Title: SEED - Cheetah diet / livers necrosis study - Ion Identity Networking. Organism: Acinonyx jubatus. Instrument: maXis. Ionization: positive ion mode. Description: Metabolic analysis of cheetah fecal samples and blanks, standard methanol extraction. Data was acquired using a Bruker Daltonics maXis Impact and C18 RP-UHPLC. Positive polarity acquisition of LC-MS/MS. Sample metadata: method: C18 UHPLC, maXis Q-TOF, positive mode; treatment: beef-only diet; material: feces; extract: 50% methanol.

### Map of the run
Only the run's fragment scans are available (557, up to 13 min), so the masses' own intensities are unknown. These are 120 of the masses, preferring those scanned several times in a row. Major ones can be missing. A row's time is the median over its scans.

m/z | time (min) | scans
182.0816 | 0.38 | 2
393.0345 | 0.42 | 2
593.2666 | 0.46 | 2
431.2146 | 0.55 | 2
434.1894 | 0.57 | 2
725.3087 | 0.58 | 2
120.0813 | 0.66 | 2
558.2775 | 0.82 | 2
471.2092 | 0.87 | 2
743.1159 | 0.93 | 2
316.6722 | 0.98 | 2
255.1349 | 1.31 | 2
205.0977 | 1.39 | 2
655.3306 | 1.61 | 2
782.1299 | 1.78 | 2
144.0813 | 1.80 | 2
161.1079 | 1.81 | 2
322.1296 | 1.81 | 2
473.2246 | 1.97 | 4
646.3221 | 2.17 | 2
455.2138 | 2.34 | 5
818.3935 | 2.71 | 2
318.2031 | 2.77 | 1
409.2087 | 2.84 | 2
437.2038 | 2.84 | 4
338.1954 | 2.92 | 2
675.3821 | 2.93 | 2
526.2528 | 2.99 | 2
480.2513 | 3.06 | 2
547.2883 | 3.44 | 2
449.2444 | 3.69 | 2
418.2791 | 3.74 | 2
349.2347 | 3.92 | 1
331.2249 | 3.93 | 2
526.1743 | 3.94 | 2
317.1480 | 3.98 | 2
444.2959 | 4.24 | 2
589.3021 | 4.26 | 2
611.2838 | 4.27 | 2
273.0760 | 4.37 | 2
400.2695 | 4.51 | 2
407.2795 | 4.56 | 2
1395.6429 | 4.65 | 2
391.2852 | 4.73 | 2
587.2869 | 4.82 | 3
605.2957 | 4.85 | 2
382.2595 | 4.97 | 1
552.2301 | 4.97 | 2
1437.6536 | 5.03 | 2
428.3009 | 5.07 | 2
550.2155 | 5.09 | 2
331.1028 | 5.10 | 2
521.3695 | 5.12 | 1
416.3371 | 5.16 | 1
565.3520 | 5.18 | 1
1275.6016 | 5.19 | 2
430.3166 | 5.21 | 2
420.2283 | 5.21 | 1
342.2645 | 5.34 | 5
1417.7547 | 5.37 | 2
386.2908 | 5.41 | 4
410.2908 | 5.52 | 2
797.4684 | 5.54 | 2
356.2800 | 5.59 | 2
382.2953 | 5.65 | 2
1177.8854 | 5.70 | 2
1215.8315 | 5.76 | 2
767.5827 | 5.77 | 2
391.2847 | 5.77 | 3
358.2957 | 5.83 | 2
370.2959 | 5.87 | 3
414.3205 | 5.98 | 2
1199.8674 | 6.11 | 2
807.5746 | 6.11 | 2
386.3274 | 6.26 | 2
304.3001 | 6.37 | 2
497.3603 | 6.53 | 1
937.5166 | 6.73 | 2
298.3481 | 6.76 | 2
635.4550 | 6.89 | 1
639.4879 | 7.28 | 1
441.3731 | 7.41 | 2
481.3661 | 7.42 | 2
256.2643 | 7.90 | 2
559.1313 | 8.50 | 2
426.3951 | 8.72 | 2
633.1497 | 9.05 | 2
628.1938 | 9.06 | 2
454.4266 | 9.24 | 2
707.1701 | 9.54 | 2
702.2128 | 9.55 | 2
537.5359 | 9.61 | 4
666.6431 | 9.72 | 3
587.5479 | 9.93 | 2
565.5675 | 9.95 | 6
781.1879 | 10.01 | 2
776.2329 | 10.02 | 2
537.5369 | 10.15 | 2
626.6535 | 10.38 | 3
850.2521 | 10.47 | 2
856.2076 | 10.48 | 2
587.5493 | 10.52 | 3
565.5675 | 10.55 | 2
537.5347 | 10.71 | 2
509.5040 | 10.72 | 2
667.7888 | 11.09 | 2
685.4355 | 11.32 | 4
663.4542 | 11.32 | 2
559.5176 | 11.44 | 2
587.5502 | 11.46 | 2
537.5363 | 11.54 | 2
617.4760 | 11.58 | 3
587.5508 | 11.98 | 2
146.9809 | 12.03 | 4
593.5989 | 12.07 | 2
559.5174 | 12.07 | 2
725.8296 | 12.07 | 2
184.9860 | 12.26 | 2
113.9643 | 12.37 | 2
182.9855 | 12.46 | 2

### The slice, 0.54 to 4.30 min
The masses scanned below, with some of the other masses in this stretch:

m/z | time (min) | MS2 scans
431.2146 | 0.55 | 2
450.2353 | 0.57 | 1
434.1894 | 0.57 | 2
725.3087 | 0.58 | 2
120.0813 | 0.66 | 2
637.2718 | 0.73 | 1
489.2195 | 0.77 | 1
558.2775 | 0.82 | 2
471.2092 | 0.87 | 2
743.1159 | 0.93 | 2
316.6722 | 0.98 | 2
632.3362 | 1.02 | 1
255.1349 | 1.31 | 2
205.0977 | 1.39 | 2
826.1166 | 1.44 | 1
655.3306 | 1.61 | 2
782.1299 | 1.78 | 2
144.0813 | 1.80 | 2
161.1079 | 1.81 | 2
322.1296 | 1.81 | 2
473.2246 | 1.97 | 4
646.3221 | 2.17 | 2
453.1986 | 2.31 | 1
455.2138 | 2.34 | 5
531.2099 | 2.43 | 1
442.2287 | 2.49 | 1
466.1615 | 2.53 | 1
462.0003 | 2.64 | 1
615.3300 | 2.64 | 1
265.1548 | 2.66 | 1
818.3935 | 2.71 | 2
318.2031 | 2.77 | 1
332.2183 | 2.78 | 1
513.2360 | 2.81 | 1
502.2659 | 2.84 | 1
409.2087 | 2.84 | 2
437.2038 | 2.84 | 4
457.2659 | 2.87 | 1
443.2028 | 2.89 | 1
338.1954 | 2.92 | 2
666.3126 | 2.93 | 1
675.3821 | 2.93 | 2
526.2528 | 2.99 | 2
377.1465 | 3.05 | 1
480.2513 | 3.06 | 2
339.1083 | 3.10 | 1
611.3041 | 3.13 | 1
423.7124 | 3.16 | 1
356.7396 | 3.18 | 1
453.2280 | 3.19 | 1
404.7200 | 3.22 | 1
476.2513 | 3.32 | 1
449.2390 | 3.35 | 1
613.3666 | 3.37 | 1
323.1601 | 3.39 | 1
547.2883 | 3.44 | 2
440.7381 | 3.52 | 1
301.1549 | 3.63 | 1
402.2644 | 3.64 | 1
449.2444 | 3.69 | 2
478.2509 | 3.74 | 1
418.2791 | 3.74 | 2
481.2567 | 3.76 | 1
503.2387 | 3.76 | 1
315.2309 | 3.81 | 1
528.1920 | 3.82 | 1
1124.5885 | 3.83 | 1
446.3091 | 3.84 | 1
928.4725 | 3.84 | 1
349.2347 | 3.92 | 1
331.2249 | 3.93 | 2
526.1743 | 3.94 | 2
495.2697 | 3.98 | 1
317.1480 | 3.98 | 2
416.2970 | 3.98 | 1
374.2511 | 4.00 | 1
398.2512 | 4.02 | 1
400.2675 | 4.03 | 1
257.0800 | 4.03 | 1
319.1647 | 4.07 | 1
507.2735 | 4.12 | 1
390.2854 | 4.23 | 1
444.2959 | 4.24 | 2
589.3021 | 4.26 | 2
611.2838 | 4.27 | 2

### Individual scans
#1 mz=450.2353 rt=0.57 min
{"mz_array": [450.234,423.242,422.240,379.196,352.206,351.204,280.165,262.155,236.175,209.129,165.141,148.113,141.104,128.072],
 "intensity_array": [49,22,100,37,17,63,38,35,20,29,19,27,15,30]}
By mass alone: 148.113 C10H14N+, 128.072 C6H10NO2+.

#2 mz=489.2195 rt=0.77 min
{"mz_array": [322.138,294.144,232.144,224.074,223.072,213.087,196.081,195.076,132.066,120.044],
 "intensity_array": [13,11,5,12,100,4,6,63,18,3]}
Ranked ion formulas (unconfirmed): C20H33N4O10+ 0.10. By mass alone: 132.066 C5H10NO3+.

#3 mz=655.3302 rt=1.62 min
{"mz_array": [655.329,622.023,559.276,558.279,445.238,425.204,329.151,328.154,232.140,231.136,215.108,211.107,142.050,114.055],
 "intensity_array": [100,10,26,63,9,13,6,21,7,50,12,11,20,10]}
C29H47N6O11+; most likely C29H46N6O11 as [M+H]+. No structure assigned.
Structure candidates for C29H46N6O11 [M+H]+, most likely first:
- CC(C)C(NC(=O)C1CC(O)CN1C(=O)C(NC(=O)C1CC(O)CN1C(=O)C1CC(O)CN1C(=O)C1CCCN1)C(C)O)C(=O)O (in silico): 16%
- something else: 84%
Assigned peaks:
- 655.329: C29H47N6O11+ (precursor)
- 558.279: C24H40N5O10+ (C5H7NO lost)
- 231.136: C11H15N6+
- 215.108: C14H15O2+
- 142.050: C6H8NO3+
- 114.055: C5H8NO2+

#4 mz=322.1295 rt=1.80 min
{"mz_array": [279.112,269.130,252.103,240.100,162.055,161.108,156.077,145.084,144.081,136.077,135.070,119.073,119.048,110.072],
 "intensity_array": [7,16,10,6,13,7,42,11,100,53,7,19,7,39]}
By mass alone: 161.108 C10H13N2+, 156.077 C6H10N3O2+, 144.081 C10H10N+, 136.077 C8H10NO+, 110.072 C5H8N3+.

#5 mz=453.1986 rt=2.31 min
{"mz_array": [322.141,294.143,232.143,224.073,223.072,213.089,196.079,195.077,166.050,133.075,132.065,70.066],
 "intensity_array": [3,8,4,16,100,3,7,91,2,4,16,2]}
Tentative composition C20H29N4O8+.
Assigned peaks:
- 223.072: C10H11N2O4+
- 195.077: C9H11N2O3+
- 132.065: C5H10NO3+

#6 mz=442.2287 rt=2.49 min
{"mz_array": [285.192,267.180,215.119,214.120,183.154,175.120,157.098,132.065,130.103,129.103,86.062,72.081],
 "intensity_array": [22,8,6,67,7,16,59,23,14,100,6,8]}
By mass alone: 157.098 C7H13N2O2+, 129.103 C6H13N2O+, 72.081 C4H10N+.

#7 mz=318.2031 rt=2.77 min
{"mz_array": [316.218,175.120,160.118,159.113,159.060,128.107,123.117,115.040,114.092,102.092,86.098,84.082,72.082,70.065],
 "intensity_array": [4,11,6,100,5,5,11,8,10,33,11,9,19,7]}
C14H28N3O5+; most likely C14H27N3O5 as [M+H]+. No structure assigned.
Structure candidates for C14H27N3O5 [M+H]+, most likely first:
- Ser-Val-Leu, CC(C)CC(NC(=O)C(NC(=O)C(N)CO)C(C)C)C(=O)O: 13%
- Ser-Val-Ile, CCC(C)C(NC(=O)C(NC(=O)C(N)CO)C(C)C)C(=O)O: 7%
- something else: 80%
Assigned peaks:
- 159.113: C7H15N2O2+ (C7H13NO3 lost)
- 128.107: C7H14NO+ (C7H14N2O4 lost)
- 123.117: C9H15+ (C5H13N3O5 lost)
- 115.040: C5H7O3+
- 114.092: C6H12NO+
- 102.092: C5H12NO+
- 86.098: C5H12N+
- 84.082: C5H10N+
- 72.082: C4H10N+
- 70.065: C4H8N+

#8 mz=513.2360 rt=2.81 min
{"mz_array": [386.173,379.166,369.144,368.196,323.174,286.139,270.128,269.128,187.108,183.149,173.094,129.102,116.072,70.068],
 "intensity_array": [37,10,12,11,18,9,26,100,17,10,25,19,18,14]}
Not annotated.

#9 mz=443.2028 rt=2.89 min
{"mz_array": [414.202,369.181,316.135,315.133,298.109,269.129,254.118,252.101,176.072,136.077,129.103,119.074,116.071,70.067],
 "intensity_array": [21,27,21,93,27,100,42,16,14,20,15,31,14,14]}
By mass alone: 136.077 C8H10NO+, 129.103 C6H13N2O+, 116.071 C5H10NO2+.

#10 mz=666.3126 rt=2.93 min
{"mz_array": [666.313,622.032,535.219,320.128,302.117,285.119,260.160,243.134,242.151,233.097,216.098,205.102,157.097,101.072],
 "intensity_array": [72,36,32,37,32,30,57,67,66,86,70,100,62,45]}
C26H48N7O11S+; most likely C26H47N7O11S as [M+H]+. No structure assigned. Class: Carboxylic acids and derivatives.
Assigned peaks:
- 666.313: C26H48N7O11S+ (precursor)
- 535.219: C20H35N6O9S+ (C6H13NO2 lost)
- 243.134: C11H19N2O4+
- 242.151: C11H20N3O3+
- 216.098: C8H14N3O4+
- 157.097: C7H13N2O2+
- 101.072: C4H9N2O+

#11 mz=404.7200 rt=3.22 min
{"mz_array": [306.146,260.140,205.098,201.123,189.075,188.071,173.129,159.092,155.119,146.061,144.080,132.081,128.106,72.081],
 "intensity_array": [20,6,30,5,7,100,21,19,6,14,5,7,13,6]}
By mass alone: 159.092 C10H11N2+, 155.119 C8H15N2O+, 132.081 C9H10N+, 72.081 C4H10N+.

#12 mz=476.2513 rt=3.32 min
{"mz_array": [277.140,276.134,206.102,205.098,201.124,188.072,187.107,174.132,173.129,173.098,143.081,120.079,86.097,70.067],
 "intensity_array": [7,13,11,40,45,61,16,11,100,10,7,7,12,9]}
C23H34N5O6+; most likely C23H33N5O6 as [M+H]+. No structure assigned. Class: Polypeptides.
Structure candidates for C23H33N5O6 [M+H]+, most likely first:
- CC(C)CC(NC(=O)C(N)CO)C(=O)NC(C)C(=O)NC(Cc1c[nH]c2ccccc12)C(=O)O (in silico): 8%
- CCC(C)C(NC(=O)C(N)CO)C(=O)NC(C)C(=O)NC(Cc1c[nH]c2ccccc12)C(=O)O (in silico): 3%
- something else: 89%
Assigned peaks:
- 277.140: C11H21N2O6+ (C12H13N3 lost)
- 205.098: C11H13N2O2+
- 201.124: C9H17N2O3+
- 188.072: C11H10NO2+
- 173.129: C8H17N2O2+
- 173.098: C12H13O+
- 86.097: C5H12N+

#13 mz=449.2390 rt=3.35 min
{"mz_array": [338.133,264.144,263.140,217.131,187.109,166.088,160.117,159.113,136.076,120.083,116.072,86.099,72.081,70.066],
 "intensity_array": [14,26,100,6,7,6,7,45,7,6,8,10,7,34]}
C22H33N4O6+; most likely C22H32N4O6 as [M+H]+. No structure assigned.
Structure candidates for C22H32N4O6 [M+H]+, most likely first:
- CC(C)C(NC(=O)C(N)CO)C(=O)N1CCCC1C(=O)NC(Cc1ccccc1)C(=O)O (in silico): 22%
- something else: 78%
Assigned peaks:
- 263.140: C14H19N2O3+ (C8H14N2O3 lost)
- 166.088: C9H12NO2+
- 159.113: C7H15N2O2+
- 136.076: C8H10NO+
- 72.081: C4H10N+
- 70.066: C4H8N+

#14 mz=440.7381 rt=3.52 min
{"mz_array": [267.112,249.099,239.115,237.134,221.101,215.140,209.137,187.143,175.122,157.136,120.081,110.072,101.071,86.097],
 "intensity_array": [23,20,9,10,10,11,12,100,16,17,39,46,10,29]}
By mass alone: 120.081 C8H10N+, 101.071 C4H9N2O+, 86.097 C5H12N+.

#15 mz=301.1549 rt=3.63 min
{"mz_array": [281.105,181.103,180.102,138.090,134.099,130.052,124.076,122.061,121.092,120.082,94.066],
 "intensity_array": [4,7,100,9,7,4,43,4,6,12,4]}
Ion formula C17H21N2O3+; adduct and structure open.
Assigned peaks:
- 180.102: C10H14NO2+ (C7H7NO lost)
- 124.076: C7H10NO+ (C10H11NO2 lost)
- 122.061: C7H8NO+ (C10H13NO2 lost)
- 120.082: C8H10N+ (C9H11NO3 lost)
- 94.066: C6H8N+

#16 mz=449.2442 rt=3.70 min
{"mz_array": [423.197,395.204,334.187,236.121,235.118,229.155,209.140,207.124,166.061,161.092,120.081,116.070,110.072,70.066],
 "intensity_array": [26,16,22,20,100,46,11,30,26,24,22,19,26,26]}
Reads as magnesium adduct ion (MgC17H37N4O8+).

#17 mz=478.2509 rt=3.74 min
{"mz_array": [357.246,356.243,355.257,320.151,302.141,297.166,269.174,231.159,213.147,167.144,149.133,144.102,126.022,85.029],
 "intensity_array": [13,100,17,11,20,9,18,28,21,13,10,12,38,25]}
By mass alone: 167.144 C11H19O+, 149.133 C11H17+, 85.029 C4H5O2+.

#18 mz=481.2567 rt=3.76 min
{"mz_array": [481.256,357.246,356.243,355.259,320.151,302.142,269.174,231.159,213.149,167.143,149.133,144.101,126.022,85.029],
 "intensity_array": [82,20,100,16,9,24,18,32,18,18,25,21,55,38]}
By mass alone: 149.133 C11H17+, 85.029 C4H5O2+.

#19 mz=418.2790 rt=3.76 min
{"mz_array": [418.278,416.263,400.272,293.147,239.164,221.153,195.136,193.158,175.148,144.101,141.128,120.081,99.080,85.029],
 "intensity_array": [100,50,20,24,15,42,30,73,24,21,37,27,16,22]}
By mass alone: 120.081 C8H10N+, 85.029 C4H5O2+.

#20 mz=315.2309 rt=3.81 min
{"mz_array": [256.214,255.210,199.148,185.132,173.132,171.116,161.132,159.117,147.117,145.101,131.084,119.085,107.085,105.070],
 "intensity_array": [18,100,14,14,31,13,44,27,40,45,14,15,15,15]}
Mass differences fit C2H4O2 to 255.210. By mass alone: 173.132 C13H17+, 147.117 C11H15+, 105.070 C8H9+.

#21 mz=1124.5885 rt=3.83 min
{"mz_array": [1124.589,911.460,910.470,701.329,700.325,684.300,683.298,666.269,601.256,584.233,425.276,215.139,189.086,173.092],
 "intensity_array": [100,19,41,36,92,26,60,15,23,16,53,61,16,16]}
Ion formula C53H90NO24+; adduct and structure open. Another ion of the same compound would help confirm this.
Assigned peaks:
- 1124.589: C53H90NO24+ (precursor)
- 910.470: C42H72NO20+
- 700.325: C26H54NO20+
- 683.298: C26H51O20+
- 425.276: C20H41O9+

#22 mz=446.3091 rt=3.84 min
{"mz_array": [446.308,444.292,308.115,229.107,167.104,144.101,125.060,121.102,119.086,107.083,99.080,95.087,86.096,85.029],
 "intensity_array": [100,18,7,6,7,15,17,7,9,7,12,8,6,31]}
By mass alone: 125.060 C7H9O2+, 121.102 C9H13+, 119.086 C9H11+, 85.029 C4H5O2+.

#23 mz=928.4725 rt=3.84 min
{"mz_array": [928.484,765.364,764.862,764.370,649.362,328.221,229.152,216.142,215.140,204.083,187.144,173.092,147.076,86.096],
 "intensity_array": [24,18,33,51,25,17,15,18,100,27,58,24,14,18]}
By mass alone: 173.092 C7H13N2O3+, 86.096 C5H12N+.

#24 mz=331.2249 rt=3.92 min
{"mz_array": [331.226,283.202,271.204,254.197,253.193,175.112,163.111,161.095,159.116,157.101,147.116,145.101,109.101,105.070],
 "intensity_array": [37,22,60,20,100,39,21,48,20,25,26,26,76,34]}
Mass differences fit C2H4O2 to 271.204. By mass alone: 145.101 C11H13+, 105.070 C8H9+.

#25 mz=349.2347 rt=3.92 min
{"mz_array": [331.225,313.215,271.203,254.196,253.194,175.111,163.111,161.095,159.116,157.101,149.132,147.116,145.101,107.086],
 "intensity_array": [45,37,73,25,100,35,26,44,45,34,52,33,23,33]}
Ranked ion formulas (unconfirmed): C19H34NaO4+ 0.09. Mass differences fit H2O to 331.225, 2 H2O to 313.215. By mass alone: 149.132 C11H17+, 107.086 C8H11+.

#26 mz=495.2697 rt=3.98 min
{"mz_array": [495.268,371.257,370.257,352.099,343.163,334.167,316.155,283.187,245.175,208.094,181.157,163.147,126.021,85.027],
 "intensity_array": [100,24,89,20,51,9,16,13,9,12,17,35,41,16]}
No annotation.

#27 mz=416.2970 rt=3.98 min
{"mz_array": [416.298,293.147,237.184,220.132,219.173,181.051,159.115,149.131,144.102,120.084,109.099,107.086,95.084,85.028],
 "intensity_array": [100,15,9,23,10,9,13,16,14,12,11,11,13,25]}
By mass alone: 107.086 C8H11+, 85.028 C4H5O2+.

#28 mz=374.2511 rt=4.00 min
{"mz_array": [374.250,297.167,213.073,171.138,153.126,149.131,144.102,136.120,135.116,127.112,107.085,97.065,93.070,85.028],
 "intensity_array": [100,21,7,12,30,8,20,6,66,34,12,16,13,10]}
By mass alone: 93.070 C7H9+, 85.028 C4H5O2+.

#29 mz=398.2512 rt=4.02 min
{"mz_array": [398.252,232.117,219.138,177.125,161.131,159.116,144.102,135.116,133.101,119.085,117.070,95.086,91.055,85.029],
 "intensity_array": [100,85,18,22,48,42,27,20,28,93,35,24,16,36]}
By mass alone: 119.085 C9H11+, 117.070 C9H9+, 95.086 C7H11+, 91.055 C7H7+, 85.029 C4H5O2+.

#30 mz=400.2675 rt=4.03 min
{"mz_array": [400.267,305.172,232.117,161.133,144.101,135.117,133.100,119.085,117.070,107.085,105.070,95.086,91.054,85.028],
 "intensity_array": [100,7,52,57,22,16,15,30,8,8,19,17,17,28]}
By mass alone: 161.133 C12H17+, 135.117 C10H15+, 119.085 C9H11+, 117.070 C9H9+, 105.070 C8H9+, 95.086 C7H11+, 91.054 C7H7+, 85.028 C4H5O2+.

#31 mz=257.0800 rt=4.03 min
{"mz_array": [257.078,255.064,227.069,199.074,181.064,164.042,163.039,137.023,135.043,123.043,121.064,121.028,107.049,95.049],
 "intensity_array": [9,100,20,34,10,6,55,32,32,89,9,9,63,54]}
Tentative composition C15H13O4+. This scan alone may not settle the call.

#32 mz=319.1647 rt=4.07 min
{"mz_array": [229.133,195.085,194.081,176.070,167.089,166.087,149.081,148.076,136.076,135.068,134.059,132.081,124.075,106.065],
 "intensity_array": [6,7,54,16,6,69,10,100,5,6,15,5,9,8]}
C17H23N2O4+; most likely C17H22N2O4 as [M+H]+. No structure assigned.
Assigned peaks:
- 194.081: C10H12NO3+ (C7H11NO lost)
- 176.070: C10H10NO2+ (C7H13NO2 lost)
- 166.087: C9H12NO2+ (C8H11NO2 lost)
- 148.076: C9H10NO+ (C8H13NO3 lost)
- 136.076: C8H10NO+ (C9H13NO3 lost)
- 132.081: C9H10N+ (C8H13NO4 lost)
- 124.075: C7H10NO+ (C10H13NO3 lost)
- 106.065: C7H8N+

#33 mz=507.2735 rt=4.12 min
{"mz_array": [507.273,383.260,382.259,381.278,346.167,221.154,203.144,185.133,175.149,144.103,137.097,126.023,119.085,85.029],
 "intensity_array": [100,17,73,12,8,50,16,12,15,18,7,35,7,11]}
Tentative composition C23H43N2O8S+.
Assigned peaks:
- 507.273: C23H43N2O8S+ (precursor)
- 382.259: C21H36NO5+ (C2H7NO3S lost)
- 381.278: C21H37N2O4+ (C2H6O4S lost)
- 221.154: C14H21O2+
- 203.144: C14H19O+
- 185.133: C14H17+
- 175.149: C13H19+
- 144.103: C7H14NO2+
- 137.097: C9H13O+
- 126.023: C2H8NO3S+
- 119.085: C9H11+
- 85.029: C4H5O2+

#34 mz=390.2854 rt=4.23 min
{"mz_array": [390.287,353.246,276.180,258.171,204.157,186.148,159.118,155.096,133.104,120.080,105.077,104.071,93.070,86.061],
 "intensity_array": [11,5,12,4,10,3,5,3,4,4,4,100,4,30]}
Ranked ion formulas (unconfirmed): C20H40NO6+ 0.69. If C20H40NO6+: fragment formulas: 276.180 C13H26NO5+, 159.118 C12H15+, 93.070 C7H9+.

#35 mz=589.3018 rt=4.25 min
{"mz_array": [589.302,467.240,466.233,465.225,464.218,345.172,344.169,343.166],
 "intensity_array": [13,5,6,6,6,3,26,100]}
Tentatively C=CC1=C(C)C(CC2=NC(=Cc3[nH]c(CC4NC(=O)C(C)=C4CC)c(C)c3CCC(=O)O)C(CCC(=O)O)=C2C)NC1=O (C33H40N4O6, [M+H]+). Class: Tetrapyrroles and derivatives.
Structure candidates for C33H40N4O6 [M+H]+, most likely first:
- C=CC1=C(C)C(CC2=NC(=Cc3[nH]c(CC4NC(=O)C(C)=C4CC)c(C)c3CCC(=O)O)C(CCC(=O)O)=C2C)NC1=O: 55%
- something else: 45%
Assigned peaks:
- 589.302: C33H41N4O6+ (precursor)
- 464.218: C26H30N3O5+ (C7H11NO lost)
- 343.166: C19H23N2O4+

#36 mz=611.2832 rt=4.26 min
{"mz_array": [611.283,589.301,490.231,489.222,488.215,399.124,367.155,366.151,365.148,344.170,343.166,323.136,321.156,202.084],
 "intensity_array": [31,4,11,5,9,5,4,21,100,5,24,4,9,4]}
Comes out with scan 35, and the two masses fit one molecule, C33H40N4O6, as [M+H]+ there and [M+Na]+ here. The ion is then C33H40N4NaO6+.
Structure candidates for C33H40N4O6 [M+Na]+, most likely first:
- C=CC1=C(C)C(Cc2[nH]c(Cc3[nH]c(CC4NC(=O)C(C)=C4C=C)c(C)c3CCC(=O)O)c(CCC(=O)O)c2C)NC1=O: 46%
- C=CC1=C(C)C(Cc2[nH]c(Cc3[nH]c(CC4NC(=O)C(C=C)=C4C)c(C)c3CCC(=O)O)c(CCC(=O)O)c2C)NC1=O (in silico): 4%
- something else: 50%
Assigned peaks:
- 611.283: C33H40N4NaO6+ (precursor)
- 490.231: C26H33N3NaO5+ (C7H7NO lost)
- 343.166: C19H23N2O4+
- 321.156: C15H21N4O4+
- 202.084: C10H13NNaO2+

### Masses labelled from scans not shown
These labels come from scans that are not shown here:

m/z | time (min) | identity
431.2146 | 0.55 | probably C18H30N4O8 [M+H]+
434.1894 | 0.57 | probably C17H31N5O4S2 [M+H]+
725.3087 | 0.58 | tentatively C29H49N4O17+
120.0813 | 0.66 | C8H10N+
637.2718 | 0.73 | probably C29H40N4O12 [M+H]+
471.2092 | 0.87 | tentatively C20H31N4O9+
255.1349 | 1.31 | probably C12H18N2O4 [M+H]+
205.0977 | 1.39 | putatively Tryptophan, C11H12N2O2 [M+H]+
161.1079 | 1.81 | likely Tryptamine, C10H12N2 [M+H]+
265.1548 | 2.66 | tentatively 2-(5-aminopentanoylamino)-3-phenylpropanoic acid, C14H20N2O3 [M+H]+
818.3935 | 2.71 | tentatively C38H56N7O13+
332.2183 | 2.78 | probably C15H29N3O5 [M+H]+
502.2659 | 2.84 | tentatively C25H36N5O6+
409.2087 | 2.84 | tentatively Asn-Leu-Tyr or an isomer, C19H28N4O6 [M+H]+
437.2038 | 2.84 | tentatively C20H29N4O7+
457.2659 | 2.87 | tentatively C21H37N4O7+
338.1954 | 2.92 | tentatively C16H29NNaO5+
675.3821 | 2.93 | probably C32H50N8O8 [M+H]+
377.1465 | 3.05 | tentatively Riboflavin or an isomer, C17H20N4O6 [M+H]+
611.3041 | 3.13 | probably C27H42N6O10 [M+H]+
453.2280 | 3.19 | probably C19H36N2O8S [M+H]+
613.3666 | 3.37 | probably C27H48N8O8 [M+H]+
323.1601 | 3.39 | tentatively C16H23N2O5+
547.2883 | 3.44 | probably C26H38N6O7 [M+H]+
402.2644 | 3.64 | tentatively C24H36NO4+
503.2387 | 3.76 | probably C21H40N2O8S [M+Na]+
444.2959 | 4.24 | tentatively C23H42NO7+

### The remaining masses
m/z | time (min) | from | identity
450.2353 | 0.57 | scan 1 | unlabelled
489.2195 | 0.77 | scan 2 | unlabelled
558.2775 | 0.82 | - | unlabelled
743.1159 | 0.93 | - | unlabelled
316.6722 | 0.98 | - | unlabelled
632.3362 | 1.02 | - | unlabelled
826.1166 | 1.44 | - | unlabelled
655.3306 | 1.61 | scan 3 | probably C29H46N6O11 [M+H]+
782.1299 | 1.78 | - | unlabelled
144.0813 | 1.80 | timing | probably [M+H-NH3]+ of the molecule that gives 161.1079 (likely Tryptamine)
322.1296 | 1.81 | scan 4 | unlabelled
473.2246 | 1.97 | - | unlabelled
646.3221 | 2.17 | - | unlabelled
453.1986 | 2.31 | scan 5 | tentatively C20H29N4O8+
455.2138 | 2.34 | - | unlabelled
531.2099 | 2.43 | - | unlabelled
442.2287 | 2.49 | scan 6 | unlabelled
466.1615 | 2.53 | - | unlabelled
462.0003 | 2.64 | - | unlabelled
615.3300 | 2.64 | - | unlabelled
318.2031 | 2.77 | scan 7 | probably C14H27N3O5 [M+H]+
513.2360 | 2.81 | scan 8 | unlabelled
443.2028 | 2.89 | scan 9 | unlabelled
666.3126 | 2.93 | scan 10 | probably C26H47N7O11S [M+H]+
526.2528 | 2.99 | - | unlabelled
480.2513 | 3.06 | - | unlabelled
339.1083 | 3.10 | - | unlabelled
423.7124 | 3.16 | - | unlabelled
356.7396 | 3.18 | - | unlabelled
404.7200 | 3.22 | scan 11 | unlabelled
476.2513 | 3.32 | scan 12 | probably C23H33N5O6 [M+H]+
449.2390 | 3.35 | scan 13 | probably C22H32N4O6 [M+H]+
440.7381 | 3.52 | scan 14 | unlabelled
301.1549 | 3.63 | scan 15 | C17H21N2O3+
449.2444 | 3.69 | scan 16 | probably a magnesium adduct ion
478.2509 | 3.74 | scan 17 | unlabelled
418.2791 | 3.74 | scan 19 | unlabelled
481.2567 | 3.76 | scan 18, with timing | probably [M+H]+ of the molecule that gives 503.2387 (C21H40N2O8S)
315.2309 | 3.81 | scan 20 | unlabelled
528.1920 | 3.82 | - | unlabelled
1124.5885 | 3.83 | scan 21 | probably C53H90NO24+
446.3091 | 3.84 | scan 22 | unlabelled
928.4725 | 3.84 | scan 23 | unlabelled
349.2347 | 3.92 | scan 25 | unlabelled
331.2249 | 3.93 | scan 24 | unlabelled
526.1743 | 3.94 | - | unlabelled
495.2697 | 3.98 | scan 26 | unlabelled
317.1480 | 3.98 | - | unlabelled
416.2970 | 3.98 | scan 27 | unlabelled
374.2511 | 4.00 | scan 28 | unlabelled
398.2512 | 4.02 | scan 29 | unlabelled
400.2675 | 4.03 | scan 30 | unlabelled
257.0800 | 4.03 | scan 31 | tentatively C15H13O4+
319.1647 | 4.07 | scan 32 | probably C17H22N2O4 [M+H]+
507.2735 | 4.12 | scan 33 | tentatively C23H43N2O8S+
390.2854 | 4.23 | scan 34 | unlabelled
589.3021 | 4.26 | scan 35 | tentatively C=CC1=C(C)C(CC2=NC(=Cc3[nH]c(CC4NC(=O)C(C)=C4CC)c(C)c3CCC(=O)O)C(CCC(=O)O)=C2C)NC1=O, C33H40N4O6 [M+H]+
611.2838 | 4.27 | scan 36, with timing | probably [M+Na]+ of the molecule that gives 589.3021 (C33H40N4O6)

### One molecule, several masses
- At 1.81 min, 2 masses probably come from one molecule, likely Tryptamine (C10H12N2): 161.1079 [M+H]+ and 144.0813 [M+H-NH3]+.
- At 3.76 min, 2 masses probably come from one molecule, C21H40N2O8S: 503.2387 [M+Na]+ and 481.2567 [M+H]+.
- At 4.26 min, 2 masses probably come from one molecule, tentatively C=CC1=C(C)C(CC2=NC(=Cc3[nH]c(CC4NC(=O)C(C)=C4CC)c(C)c3CCC(=O)O)C(CCC(=O)O)=C2C)NC1=O (C33H40N4O6): 589.3021 [M+H]+ and 611.2838 [M+Na]+.